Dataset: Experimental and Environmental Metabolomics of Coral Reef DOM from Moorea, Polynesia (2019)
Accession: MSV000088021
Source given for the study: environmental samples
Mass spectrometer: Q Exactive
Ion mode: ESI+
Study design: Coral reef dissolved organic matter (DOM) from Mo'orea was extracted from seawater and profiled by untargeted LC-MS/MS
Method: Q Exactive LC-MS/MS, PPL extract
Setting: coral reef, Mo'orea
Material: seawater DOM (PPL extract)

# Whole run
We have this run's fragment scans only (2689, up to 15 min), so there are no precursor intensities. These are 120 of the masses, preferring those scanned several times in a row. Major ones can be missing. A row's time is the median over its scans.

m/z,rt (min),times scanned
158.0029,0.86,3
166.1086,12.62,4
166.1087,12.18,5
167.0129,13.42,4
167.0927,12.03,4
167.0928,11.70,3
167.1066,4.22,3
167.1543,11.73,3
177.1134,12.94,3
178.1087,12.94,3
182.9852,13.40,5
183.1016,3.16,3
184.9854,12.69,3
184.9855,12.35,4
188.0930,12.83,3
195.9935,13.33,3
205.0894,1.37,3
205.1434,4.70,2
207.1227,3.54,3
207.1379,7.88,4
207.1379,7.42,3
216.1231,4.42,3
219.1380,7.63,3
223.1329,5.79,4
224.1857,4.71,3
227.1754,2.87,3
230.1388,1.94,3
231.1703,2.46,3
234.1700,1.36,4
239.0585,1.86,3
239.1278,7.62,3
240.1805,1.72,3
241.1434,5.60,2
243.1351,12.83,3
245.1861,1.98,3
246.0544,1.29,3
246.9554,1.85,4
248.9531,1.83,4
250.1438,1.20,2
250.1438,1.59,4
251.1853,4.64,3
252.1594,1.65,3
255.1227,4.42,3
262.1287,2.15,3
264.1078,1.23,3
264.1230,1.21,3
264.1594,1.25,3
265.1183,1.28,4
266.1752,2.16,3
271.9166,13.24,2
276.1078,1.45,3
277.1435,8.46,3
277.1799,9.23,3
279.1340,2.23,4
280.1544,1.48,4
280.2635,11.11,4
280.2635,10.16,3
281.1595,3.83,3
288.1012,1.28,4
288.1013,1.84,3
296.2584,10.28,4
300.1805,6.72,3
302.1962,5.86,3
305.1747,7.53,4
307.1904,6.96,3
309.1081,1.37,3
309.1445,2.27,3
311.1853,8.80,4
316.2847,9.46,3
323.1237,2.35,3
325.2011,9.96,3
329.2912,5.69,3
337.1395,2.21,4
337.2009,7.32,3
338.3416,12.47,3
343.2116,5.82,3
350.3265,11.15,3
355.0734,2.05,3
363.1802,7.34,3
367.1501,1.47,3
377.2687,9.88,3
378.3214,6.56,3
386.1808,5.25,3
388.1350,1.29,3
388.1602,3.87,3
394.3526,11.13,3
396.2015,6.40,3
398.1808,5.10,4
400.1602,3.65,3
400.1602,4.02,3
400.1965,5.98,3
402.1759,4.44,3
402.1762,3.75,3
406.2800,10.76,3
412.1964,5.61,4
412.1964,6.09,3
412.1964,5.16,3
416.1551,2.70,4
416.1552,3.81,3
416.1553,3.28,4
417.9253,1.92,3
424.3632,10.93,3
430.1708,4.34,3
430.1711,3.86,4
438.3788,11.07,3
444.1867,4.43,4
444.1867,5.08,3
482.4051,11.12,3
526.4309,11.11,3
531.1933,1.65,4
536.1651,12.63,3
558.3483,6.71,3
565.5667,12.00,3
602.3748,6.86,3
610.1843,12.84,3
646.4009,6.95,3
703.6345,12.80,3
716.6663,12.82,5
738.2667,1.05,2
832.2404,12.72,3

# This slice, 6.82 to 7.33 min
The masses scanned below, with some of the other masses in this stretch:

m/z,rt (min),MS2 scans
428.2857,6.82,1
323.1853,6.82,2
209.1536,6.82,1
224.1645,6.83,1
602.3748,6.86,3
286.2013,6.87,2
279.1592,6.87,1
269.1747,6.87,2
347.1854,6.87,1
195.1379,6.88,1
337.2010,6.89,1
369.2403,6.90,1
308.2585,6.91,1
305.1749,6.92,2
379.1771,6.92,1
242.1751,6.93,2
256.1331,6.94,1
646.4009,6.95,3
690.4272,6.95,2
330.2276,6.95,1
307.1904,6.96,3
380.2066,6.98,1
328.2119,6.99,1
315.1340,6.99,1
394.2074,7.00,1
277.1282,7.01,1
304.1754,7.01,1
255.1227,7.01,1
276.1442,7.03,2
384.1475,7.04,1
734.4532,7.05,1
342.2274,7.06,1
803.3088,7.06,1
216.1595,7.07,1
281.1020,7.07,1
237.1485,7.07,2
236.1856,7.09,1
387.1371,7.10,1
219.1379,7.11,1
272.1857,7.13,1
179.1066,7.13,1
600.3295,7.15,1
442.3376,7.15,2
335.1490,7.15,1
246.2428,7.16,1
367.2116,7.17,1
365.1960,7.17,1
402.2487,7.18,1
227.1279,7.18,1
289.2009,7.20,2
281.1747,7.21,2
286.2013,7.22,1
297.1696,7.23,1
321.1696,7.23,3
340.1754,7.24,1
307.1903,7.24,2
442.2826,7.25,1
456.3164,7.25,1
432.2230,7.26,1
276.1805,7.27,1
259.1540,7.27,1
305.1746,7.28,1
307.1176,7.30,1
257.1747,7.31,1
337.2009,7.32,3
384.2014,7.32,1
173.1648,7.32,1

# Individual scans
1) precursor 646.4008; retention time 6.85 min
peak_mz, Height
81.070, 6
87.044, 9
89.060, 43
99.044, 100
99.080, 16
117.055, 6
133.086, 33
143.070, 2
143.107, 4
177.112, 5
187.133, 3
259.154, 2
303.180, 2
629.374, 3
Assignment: Likely formula C29H56O14 ([M+NH4]+, ion C29H60NO14+). Confidence 0.99.
Structure candidates for C29H56O14 [M+NH4]+, most likely first:
C#CCOCCOCCOCCOCCOCCOCCOCCOCCOCCOCCOCCOCCOCCO, p=0.21
not listed, p=0.79

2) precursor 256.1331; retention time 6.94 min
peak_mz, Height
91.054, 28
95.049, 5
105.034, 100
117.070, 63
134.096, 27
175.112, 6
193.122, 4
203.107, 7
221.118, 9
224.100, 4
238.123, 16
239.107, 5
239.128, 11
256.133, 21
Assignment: [M+H]+, C16H17NO2, O=C(NC(CO)Cc1ccccc1)c1ccccc1, N-Benzoyl-L-phenylalaninol [level 2]

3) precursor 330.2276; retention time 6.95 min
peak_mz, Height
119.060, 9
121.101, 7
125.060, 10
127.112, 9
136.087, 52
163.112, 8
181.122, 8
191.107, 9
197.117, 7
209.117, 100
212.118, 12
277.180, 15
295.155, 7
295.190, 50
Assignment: Losses from the precursor: H2O + NH3 to 295.190. Likely formula C17H28O5 ([M+NH4]+, ion C17H32NO5+).

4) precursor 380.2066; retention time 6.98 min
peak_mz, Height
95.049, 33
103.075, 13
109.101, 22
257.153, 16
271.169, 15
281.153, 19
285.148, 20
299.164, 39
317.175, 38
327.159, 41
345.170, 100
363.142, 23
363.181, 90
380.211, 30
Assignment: Likely formula C20H26O6 ([M+NH4]+, ion C20H30NO6+). Confidence 0.95.

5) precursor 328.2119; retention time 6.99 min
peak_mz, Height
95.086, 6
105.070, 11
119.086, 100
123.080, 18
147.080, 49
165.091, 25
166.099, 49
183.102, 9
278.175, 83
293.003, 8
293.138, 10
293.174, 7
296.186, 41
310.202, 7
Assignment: Tentative composition C17H30NO5+. Confidence 0.88.

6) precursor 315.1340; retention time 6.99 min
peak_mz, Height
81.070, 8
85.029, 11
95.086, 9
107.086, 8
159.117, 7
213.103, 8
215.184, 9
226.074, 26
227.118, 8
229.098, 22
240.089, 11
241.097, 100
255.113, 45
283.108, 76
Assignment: Losses from the precursor: CH4O to 283.108, C2H4O2 to 255.113. Likely formula C17H18N2O4 ([M+H]+, ion C17H19N2O4+). Confidence 0.77.

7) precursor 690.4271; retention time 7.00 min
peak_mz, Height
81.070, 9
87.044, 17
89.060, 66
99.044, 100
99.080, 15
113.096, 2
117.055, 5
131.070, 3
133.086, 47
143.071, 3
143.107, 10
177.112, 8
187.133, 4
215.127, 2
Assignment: Likely formula C31H60O15 ([M+NH4]+, ion C31H64NO15+). Confidence 0.99.
Structure candidates for C31H60O15 [M+NH4]+, most likely first:
C#CCOCCOCCOCCOCCOCCOCCOCCOCCOCCOCCOCCOCCOCCOCCO, p=0.19
C=CC(=O)OCCOCCOCCOCCOCCOCCOCCOCCOCCOCCOCCOCCOCCOCC, p=0.06
not listed, p=0.75

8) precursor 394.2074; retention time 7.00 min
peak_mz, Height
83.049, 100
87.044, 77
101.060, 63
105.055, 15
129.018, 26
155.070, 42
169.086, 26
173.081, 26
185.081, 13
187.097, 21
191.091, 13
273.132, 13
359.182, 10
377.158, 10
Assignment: Likely formula C17H28O9 ([M+NH4]+, ion C17H32NO9+). Confidence 0.98.
Structure candidates for C17H28O9 [M+NH4]+, most likely first:
CCC(O)CC(=O)OC(C)CC(=O)OC(C)CC(=O)OC(C)CC(=O)O (in silico), p=0.09
COC(=O)CC(C)OC(=O)CC(C)OC(=O)CC(C)OC(=O)CC(C)O (in silico), p=0.03
not listed, p=0.88

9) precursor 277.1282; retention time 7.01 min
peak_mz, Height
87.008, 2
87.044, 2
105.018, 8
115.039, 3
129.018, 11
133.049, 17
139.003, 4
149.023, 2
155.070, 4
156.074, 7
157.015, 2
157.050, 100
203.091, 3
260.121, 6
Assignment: [M+H]+, C12H20O7, CCOC(=O)CC(O)(CC(=O)OCC)C(=O)OCC, Triethyl citrate [level 2]

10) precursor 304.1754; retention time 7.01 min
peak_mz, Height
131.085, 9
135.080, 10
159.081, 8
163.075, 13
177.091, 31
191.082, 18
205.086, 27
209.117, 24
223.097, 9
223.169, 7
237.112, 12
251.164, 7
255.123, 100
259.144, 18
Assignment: Likely formula C14H22O6 ([M+NH4]+, ion C14H26NO6+). Confidence 0.99.

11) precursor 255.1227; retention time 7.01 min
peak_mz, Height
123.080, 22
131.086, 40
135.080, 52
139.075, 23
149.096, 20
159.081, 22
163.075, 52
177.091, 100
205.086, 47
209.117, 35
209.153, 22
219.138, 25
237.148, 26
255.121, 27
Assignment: The ion is C13H19O5+. Confidence 1.00.

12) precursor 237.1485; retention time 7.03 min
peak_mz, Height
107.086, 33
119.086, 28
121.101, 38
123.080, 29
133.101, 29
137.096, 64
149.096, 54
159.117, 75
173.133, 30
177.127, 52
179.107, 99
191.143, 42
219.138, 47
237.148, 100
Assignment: The ion is C14H21O3+. Confidence 1.00.

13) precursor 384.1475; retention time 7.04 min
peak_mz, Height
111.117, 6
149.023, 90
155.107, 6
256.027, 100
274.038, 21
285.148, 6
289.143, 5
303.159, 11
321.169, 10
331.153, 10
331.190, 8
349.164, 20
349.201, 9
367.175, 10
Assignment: By mass alone: 155.107 C9H15O2+, 111.117 C8H15+. Formula candidates: C18H26NO6S+ 0.41.

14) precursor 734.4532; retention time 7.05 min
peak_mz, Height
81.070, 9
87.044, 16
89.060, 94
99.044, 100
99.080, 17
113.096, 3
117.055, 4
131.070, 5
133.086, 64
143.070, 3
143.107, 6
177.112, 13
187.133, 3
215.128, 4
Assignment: Likely formula C33H64O16 ([M+NH4]+, ion C33H68NO16+). Confidence 0.97.

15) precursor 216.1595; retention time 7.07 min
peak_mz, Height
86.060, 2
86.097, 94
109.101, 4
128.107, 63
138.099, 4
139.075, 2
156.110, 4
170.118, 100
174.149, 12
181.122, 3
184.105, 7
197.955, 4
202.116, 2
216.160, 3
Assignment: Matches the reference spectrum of Ethyl 3-(N-butylacetamido)propionate. Formula C11H21NO3, ion [M+H]+, structure CCCCN(CCC(=O)OCC)C(C)=O.

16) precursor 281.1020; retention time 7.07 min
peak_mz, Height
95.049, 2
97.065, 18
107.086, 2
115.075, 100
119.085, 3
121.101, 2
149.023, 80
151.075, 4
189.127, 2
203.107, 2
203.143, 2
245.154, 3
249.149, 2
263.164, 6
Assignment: Likely formula C14H16O6 ([M+H]+, ion C14H17O6+). Confidence 0.94.

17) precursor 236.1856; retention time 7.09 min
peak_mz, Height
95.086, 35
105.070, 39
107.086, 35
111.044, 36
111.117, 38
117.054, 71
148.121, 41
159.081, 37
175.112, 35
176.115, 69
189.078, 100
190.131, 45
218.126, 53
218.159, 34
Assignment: Tentative composition C11H26NO4+. This scan alone may not settle the call.

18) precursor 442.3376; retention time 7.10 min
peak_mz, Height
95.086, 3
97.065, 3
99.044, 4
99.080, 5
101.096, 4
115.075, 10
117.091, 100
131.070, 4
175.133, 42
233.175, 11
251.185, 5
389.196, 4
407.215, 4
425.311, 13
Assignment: Losses from the precursor: NH3 to 425.311. Likely PPG (7), CC(O)COC(C)COC(C)COC(C)COC(C)COC(C)COC(C)CO (C21H44O8, [M+NH4]+). Confidence 0.73. Class: Organooxygen compounds.
Structure candidates for C21H44O8 [M+NH4]+, most likely first:
PPG (7), CC(O)COC(C)COC(C)COC(C)COC(C)COC(C)COC(C)CO, p=0.73
CC(O)COCC(C)OCC(C)OCC(C)OCC(C)OCC(C)OCC(C)O, p=0.04
not listed, p=0.23

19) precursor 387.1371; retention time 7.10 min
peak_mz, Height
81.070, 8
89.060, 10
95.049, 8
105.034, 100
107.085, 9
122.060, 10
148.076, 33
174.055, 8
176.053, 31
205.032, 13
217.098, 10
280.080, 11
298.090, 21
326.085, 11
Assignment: Likely formula C20H22N2O4S ([M+H]+, ion C20H23N2O4S+). Confidence 0.85.

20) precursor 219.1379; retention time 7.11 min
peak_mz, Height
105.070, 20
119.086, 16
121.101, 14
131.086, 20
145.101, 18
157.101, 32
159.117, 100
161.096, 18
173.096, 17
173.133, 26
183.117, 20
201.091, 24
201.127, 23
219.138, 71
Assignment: The ion is C14H19O2+. May be an in-source fragment. Confidence 1.00.

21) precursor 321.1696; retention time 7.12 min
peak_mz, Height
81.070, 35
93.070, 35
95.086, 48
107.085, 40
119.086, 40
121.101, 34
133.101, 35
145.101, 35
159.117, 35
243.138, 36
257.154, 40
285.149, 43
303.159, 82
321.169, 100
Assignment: The ion is C18H25O5+. Confidence 0.98.

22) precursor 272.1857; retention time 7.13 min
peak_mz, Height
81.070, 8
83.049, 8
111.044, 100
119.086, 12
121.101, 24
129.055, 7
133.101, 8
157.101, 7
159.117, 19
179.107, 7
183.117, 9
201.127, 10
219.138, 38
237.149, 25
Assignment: The ion is C14H26NO4+. Confidence 1.00.

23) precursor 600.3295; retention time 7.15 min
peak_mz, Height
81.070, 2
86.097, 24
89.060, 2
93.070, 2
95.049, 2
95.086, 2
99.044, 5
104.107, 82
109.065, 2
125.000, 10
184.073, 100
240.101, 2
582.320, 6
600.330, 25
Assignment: Likely formula C30H50NO9P ([M+H]+, ion C30H51NO9P+). Confidence 0.71.

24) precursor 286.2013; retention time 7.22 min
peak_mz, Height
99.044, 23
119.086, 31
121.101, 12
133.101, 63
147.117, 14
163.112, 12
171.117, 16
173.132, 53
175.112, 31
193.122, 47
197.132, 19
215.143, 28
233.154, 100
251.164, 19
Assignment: The ion is C15H28NO4+. Confidence 1.00.

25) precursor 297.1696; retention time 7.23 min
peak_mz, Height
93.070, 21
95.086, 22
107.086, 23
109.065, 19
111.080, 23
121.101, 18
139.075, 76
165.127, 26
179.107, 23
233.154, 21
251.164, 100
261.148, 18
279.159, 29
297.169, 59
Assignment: Likely formula C16H24O5 ([M+H]+, ion C16H25O5+). Confidence 0.85.

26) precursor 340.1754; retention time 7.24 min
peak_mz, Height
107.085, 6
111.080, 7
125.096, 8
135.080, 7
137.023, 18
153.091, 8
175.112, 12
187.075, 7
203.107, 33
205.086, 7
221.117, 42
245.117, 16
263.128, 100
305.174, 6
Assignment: Likely formula C17H22O6 ([M+NH4]+, ion C17H26NO6+). Confidence 0.99.

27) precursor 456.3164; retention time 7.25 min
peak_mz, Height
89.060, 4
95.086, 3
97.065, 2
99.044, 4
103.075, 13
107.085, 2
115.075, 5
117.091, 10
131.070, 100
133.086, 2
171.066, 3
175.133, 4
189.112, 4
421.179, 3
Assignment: Likely formula C21H42O9 ([M+NH4]+, ion C21H46NO9+). Confidence 0.94. Class: Organooxygen compounds.
Structure candidates for C21H42O9 [M+NH4]+, most likely first:
CC(O)COC(C)COC(C)COC(C)COC(C)COC(C)COC(C)C(=O)O (in silico), p=0.19
CC(O)COC(C)COC(C)COC(C)COC(C)COC(C)COCCC(=O)O, p=0.08
not listed, p=0.73

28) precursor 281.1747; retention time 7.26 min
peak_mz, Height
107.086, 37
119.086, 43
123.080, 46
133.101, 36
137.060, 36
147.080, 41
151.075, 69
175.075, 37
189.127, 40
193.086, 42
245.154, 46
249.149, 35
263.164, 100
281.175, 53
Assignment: The ion is C16H25O4+. Confidence 0.99.

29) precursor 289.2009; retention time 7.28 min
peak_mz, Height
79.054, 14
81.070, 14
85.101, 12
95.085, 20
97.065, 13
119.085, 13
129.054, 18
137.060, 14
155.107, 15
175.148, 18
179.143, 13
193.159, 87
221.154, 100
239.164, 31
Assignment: Likely formula C15H28O5 ([M+H]+, ion C15H29O5+). Confidence 1.00.

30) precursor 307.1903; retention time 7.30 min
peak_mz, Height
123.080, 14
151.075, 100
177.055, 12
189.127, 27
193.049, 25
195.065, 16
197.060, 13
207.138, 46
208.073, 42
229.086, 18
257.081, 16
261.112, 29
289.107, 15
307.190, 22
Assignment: The ion is C18H27O4+. Confidence 0.97.

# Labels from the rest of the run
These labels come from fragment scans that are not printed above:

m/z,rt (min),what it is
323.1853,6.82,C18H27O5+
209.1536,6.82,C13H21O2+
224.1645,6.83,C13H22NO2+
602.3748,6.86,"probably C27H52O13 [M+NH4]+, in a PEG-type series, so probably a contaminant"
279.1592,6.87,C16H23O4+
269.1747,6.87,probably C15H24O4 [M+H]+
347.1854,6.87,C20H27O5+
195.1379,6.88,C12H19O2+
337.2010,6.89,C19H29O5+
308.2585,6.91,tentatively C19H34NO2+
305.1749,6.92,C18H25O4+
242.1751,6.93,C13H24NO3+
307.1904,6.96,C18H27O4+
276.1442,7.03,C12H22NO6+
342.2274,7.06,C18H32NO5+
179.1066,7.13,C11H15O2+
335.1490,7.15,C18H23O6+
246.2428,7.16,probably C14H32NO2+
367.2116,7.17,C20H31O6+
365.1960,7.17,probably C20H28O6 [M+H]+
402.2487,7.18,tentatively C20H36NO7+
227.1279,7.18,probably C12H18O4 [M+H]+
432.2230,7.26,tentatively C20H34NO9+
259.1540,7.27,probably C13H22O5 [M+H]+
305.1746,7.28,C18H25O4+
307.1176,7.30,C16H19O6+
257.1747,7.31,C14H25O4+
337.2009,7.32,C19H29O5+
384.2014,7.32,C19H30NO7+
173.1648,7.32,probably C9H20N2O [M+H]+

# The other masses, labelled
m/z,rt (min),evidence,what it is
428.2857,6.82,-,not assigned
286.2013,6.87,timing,probably [M+NH4]+ of the molecule that gives 269.1747 (C15H24O4)
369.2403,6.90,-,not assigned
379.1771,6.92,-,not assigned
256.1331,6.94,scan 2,"putatively N-Benzoyl-L-phenylalaninol, C16H17NO2 [M+H]+"
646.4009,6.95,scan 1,"probably C29H56O14 [M+NH4]+, in a PEG-type series, so probably a contaminant"
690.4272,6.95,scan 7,"probably C31H60O15 [M+NH4]+, in a PEG-type series, so probably a contaminant"
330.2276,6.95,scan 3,probably C17H28O5 [M+NH4]+
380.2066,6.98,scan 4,probably C20H26O6 [M+NH4]+
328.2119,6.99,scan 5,tentatively C17H30NO5+
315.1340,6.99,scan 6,probably C17H18N2O4 [M+H]+
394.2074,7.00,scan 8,probably C17H28O9 [M+NH4]+
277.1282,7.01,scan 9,"putatively Triethyl citrate, C12H20O7 [M+H]+, usually a lab contaminant"
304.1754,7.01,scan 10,probably C14H22O6 [M+NH4]+
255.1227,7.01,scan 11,C13H19O5+
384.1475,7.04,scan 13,not assigned
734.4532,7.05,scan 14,"probably C33H64O16 [M+NH4]+, in a PEG-type series, so probably a contaminant"
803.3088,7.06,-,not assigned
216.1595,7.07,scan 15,"putatively Ethyl 3-(N-butylacetamido)propionate, C11H21NO3 [M+H]+"
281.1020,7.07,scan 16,probably C14H16O6 [M+H]+
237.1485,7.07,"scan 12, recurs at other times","C14H21O3+ (perhaps background, or a peak's tail)"
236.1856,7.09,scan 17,tentatively C11H26NO4+
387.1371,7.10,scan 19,probably C20H22N2O4S [M+H]+
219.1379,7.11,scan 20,C14H19O2+
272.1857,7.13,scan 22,C14H26NO4+
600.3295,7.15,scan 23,probably C30H50NO9P [M+H]+
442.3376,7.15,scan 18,"likely PPG (7), C21H44O8 [M+NH4]+, usually a lab contaminant"
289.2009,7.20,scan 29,probably C15H28O5 [M+H]+
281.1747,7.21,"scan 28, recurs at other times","C16H25O4+ (perhaps background, or a peak's tail)"
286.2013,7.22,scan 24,C15H28NO4+
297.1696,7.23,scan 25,probably C16H24O5 [M+H]+
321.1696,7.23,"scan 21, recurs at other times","C18H25O5+ (perhaps background, or a peak's tail)"
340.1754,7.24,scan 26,probably C17H22O6 [M+NH4]+
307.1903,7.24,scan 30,C18H27O4+
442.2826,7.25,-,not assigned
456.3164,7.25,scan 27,probably C21H42O9 [M+NH4]+
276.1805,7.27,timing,probably [M+NH4]+ of the molecule that gives 259.1540 (C13H22O5)

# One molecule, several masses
- At 6.87 min, 2 masses probably come from one molecule, C15H24O4: 269.1747 [M+H]+ and 286.2013 [M+NH4]+.
- At 7.27 min, 2 masses probably come from one molecule, C13H22O5: 259.1540 [M+H]+ and 276.1805 [M+NH4]+.